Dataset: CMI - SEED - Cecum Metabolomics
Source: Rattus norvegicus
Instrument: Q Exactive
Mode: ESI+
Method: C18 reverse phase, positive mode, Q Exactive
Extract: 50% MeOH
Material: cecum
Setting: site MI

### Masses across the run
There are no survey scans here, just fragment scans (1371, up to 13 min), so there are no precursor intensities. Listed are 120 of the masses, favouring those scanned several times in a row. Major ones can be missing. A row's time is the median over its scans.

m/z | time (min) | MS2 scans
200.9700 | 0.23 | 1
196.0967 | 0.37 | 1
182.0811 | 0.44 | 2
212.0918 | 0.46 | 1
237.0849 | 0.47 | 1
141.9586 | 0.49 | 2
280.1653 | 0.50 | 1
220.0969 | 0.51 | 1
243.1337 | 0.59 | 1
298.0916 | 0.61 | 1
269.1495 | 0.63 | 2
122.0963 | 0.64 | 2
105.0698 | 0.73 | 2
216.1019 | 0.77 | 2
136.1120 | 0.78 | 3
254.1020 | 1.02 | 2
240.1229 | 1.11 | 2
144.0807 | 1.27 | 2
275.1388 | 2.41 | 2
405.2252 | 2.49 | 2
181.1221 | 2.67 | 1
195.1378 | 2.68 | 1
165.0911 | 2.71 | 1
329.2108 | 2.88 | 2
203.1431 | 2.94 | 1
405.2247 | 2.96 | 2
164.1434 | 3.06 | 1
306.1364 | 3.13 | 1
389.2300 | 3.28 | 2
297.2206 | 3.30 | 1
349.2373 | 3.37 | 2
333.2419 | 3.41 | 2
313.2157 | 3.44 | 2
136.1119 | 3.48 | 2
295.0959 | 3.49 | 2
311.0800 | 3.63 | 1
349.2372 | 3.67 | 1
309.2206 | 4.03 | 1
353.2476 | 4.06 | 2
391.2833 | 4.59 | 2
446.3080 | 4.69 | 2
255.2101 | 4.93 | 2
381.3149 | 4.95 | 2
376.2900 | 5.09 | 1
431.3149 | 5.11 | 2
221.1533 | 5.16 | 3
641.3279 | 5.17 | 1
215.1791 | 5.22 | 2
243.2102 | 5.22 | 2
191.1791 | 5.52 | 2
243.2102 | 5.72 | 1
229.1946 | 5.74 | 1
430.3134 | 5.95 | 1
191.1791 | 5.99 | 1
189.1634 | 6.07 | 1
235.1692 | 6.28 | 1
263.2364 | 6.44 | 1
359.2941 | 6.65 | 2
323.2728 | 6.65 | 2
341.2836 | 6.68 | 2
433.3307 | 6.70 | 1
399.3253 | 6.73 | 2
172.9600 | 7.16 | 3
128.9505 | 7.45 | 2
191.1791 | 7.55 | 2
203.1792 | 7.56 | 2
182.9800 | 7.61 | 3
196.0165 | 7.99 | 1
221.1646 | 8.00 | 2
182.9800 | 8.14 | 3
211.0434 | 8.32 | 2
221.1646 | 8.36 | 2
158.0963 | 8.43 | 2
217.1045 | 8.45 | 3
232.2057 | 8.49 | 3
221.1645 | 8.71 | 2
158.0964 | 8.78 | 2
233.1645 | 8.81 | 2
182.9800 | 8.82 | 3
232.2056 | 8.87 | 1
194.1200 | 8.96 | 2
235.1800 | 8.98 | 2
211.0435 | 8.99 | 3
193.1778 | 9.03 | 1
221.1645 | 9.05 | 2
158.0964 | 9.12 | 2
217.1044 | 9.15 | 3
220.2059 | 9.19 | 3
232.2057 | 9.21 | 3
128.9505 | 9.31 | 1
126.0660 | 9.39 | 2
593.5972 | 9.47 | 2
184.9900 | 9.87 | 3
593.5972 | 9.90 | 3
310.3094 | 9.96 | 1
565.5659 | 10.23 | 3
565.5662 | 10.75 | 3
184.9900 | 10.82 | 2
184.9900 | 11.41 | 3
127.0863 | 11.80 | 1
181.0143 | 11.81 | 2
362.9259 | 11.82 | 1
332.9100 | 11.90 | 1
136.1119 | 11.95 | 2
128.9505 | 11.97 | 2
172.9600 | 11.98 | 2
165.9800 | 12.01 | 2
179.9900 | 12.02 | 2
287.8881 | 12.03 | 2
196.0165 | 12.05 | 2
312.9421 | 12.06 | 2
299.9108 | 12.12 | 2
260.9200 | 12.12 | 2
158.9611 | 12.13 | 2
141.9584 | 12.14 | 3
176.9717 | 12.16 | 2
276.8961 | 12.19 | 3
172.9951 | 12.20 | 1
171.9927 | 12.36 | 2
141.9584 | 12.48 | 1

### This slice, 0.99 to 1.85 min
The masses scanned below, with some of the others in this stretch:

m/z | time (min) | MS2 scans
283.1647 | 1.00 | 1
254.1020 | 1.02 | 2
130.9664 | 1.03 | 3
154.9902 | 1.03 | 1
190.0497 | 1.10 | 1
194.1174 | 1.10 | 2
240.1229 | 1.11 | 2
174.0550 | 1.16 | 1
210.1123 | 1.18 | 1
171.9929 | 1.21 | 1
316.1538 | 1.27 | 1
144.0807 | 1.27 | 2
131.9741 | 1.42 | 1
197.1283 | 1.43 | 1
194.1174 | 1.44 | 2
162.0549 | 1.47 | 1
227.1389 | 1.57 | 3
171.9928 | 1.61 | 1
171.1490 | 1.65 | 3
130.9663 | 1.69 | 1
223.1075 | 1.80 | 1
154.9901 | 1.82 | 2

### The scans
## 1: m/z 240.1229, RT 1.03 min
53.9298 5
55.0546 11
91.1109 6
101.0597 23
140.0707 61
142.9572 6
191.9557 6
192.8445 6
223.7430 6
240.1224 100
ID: Ion formula probably C12H18NO4+. (p = 0.58).
Assigned peaks:
  55.0546 = C4H7+ (loss of C8H11NO4)
  101.0597 = C5H9O2+ (loss of C7H9NO2)
  140.0707 = C7H10NO2+ (loss of C5H8O2)
  240.1224 = C12H18NO4+ precursor

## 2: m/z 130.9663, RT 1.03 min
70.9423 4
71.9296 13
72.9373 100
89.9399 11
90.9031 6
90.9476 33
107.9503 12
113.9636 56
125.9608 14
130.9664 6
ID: Reads as inorganic or metal-containing ion. (p = 0.80)

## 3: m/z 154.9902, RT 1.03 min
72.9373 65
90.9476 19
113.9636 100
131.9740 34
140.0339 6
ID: Reads as inorganic or metal-containing ion. (p = 0.80)

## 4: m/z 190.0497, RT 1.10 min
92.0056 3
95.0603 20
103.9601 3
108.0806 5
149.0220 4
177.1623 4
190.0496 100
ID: Composition C10H8NO3+; not identified further. A better scan would help confirm this.

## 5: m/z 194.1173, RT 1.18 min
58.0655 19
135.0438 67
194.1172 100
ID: [M]+ of C11H16NO2; best candidate, uncertain: (4-carboxyphenyl)methyl-trimethylazanium, C[N+](C)(C)Cc1ccc(C(=O)O)cc1. (p = 0.57).
Chance of each structure for C11H16NO2 [M]+:
  57% (4-carboxyphenyl)methyl-trimethylazanium, C[N+](C)(C)Cc1ccc(C(=O)O)cc1
  6% (3-carboxyphenyl)methyl-trimethylazanium, C[N+](C)(C)Cc1cccc(C(=O)O)c1
  37% not listed
Assigned peaks:
  58.0655 = C3H8N+ (loss of C8H8O2)
  135.0438 = C8H7O2+ (loss of C3H9N)
  194.1172 = C11H16NO2+ precursor

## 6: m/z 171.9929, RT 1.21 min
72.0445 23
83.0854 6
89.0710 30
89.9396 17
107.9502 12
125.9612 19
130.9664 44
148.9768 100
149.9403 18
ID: Reads as inorganic or metal-containing ion. (p = 0.80)

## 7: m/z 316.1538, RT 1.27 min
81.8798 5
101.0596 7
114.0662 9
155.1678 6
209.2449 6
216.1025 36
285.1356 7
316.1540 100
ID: Composition C18H22NO4+; not identified further. (p = 0.98).
Assigned peaks:
  101.0596 = C5H9O2+
  216.1025 = C13H14NO2+ (loss of C5H8O2)
  285.1356 = C17H19NO3+•
  316.1540 = C18H22NO4+ precursor

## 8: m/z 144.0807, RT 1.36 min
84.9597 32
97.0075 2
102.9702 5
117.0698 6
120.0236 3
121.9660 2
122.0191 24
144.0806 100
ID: Reads as inorganic or metal-containing ion. A better scan would help confirm this. (p = 0.77)

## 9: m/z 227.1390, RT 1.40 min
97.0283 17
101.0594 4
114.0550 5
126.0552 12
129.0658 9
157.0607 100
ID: [M+H]+ of C11H18N2O3; best candidate, uncertain: pentobarbital, CCCC(C)C1(CC)C(=O)NC(=O)NC1=O. (p = 0.62).
Chance of each structure for C11H18N2O3 [M+H]+:
  62% pentobarbital, CCCC(C)C1(CC)C(=O)NC(=O)NC1=O
  14% Amobarbital, CCC1(CCC(C)C)C(=O)N=C(O)NC1=O
  8% 5-ethyl-5-pentan-3-yl-1,3-diazinane-2,4,6-trione, CCC(CC)C1(CC)C(=O)NC(=O)NC1=O
  16% not listed
Assigned peaks:
  97.0283 = C5H5O2+ (loss of C6H14N2O)
  101.0594 = C5H9O2+ (loss of C6H10N2O)
  114.0550 = C5H8NO2+ (loss of C6H11NO)
  126.0552 = C6H8NO2+ (loss of C5H11NO)
  129.0658 = C5H9N2O2+ (loss of C6H10O)
  157.0607 = C6H9N2O3+ (loss of C5H10)

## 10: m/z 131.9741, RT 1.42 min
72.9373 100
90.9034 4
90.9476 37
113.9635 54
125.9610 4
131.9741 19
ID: Reads as inorganic or metal-containing ion. (p = 0.80)

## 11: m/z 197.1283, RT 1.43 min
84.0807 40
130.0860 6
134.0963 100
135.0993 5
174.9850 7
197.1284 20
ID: [M+H]+ of C10H16N2O2, probably alpha-Amino-1H-pyrrole-1-hexanoic acid, NC(CCCCn1cccc1)C(=O)O. (p = 0.72).
Chance of each structure for C10H16N2O2 [M+H]+:
  72% alpha-Amino-1H-pyrrole-1-hexanoic acid, NC(CCCCn1cccc1)C(=O)O
  28% not listed
Assigned peaks:
  84.0807 = C5H10N+ (loss of C5H7NO2)
  130.0860 = C6H12NO2+ from *CCCCC(N)C(=O)O
  134.0963 = C9H12N+ (loss of CH5NO2)
  197.1284 = C10H17N2O2+ precursor

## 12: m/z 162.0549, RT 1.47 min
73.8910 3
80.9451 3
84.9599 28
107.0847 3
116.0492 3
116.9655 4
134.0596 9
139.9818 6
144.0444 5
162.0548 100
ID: Ion formula probably C9H8NO2+.

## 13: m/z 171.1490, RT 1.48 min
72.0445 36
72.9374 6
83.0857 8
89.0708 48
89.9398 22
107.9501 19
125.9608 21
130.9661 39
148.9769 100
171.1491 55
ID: Ion formula probably C9H19N2O+. Some main peaks are unassigned, so the spectrum may be mixed.

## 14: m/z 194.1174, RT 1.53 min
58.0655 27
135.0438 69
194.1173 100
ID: [M]+ of C11H16NO2; best candidate, uncertain: (4-carboxyphenyl)methyl-trimethylazanium, C[N+](C)(C)Cc1ccc(C(=O)O)cc1. (p = 0.58).
Chance of each structure for C11H16NO2 [M]+:
  58% (4-carboxyphenyl)methyl-trimethylazanium, C[N+](C)(C)Cc1ccc(C(=O)O)cc1
  6% (3-carboxyphenyl)methyl-trimethylazanium, C[N+](C)(C)Cc1cccc(C(=O)O)c1
  36% not listed
Assigned peaks:
  58.0655 = C3H8N+ (loss of C8H8O2)
  135.0438 = C8H7O2+ (loss of C3H9N)
  194.1173 = C11H16NO2+ precursor

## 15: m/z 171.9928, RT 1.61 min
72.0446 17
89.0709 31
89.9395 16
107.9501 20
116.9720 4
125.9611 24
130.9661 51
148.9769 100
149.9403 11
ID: Reads as inorganic or metal-containing ion. (p = 0.80)

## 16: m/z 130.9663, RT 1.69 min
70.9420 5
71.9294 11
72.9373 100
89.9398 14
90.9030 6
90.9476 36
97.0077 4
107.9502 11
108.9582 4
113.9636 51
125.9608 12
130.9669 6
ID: Reads as inorganic or metal-containing ion. (p = 0.80)

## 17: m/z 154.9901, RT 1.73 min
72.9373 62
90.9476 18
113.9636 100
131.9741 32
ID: Reads as inorganic or metal-containing ion. (p = 0.80)

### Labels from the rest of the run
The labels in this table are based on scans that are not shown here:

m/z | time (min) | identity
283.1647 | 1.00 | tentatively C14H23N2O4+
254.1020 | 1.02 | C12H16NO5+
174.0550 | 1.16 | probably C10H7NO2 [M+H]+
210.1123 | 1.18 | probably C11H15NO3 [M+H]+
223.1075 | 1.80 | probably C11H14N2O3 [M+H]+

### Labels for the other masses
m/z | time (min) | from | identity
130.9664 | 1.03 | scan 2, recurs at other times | probably an inorganic or metal-containing ion (perhaps background, or a peak's tail)
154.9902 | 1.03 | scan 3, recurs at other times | probably an inorganic or metal-containing ion (perhaps background, or a peak's tail)
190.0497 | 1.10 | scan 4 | probably C10H8NO3+
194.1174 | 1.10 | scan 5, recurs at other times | tentatively (4-carboxyphenyl)methyl-trimethylazanium, C11H16NO2 [M]+, usually a lab contaminant (perhaps background, or a peak's tail)
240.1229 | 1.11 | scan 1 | tentatively C12H18NO4+
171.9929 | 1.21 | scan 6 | probably an inorganic or metal-containing ion
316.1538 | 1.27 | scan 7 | C18H22NO4+
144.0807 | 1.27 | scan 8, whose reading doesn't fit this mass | unknown
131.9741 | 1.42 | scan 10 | probably an inorganic or metal-containing ion
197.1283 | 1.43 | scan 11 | likely alpha-Amino-1H-pyrrole-1-hexanoic acid, C10H16N2O2 [M+H]+
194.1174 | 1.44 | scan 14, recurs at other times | tentatively (4-carboxyphenyl)methyl-trimethylazanium, C11H16NO2 [M]+, usually a lab contaminant (perhaps background, or a peak's tail)
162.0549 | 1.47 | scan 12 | tentatively C9H8NO2+
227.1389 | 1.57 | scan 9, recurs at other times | tentatively pentobarbital, C11H18N2O3 [M+H]+ (perhaps background, or a peak's tail)
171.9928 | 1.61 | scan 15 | probably an inorganic or metal-containing ion
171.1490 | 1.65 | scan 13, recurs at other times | tentatively C9H19N2O+ (the spectrum may be mixed) (perhaps background, or a peak's tail)
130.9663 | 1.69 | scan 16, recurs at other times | probably an inorganic or metal-containing ion (perhaps background, or a peak's tail)
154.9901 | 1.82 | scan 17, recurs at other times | probably an inorganic or metal-containing ion (perhaps background, or a peak's tail)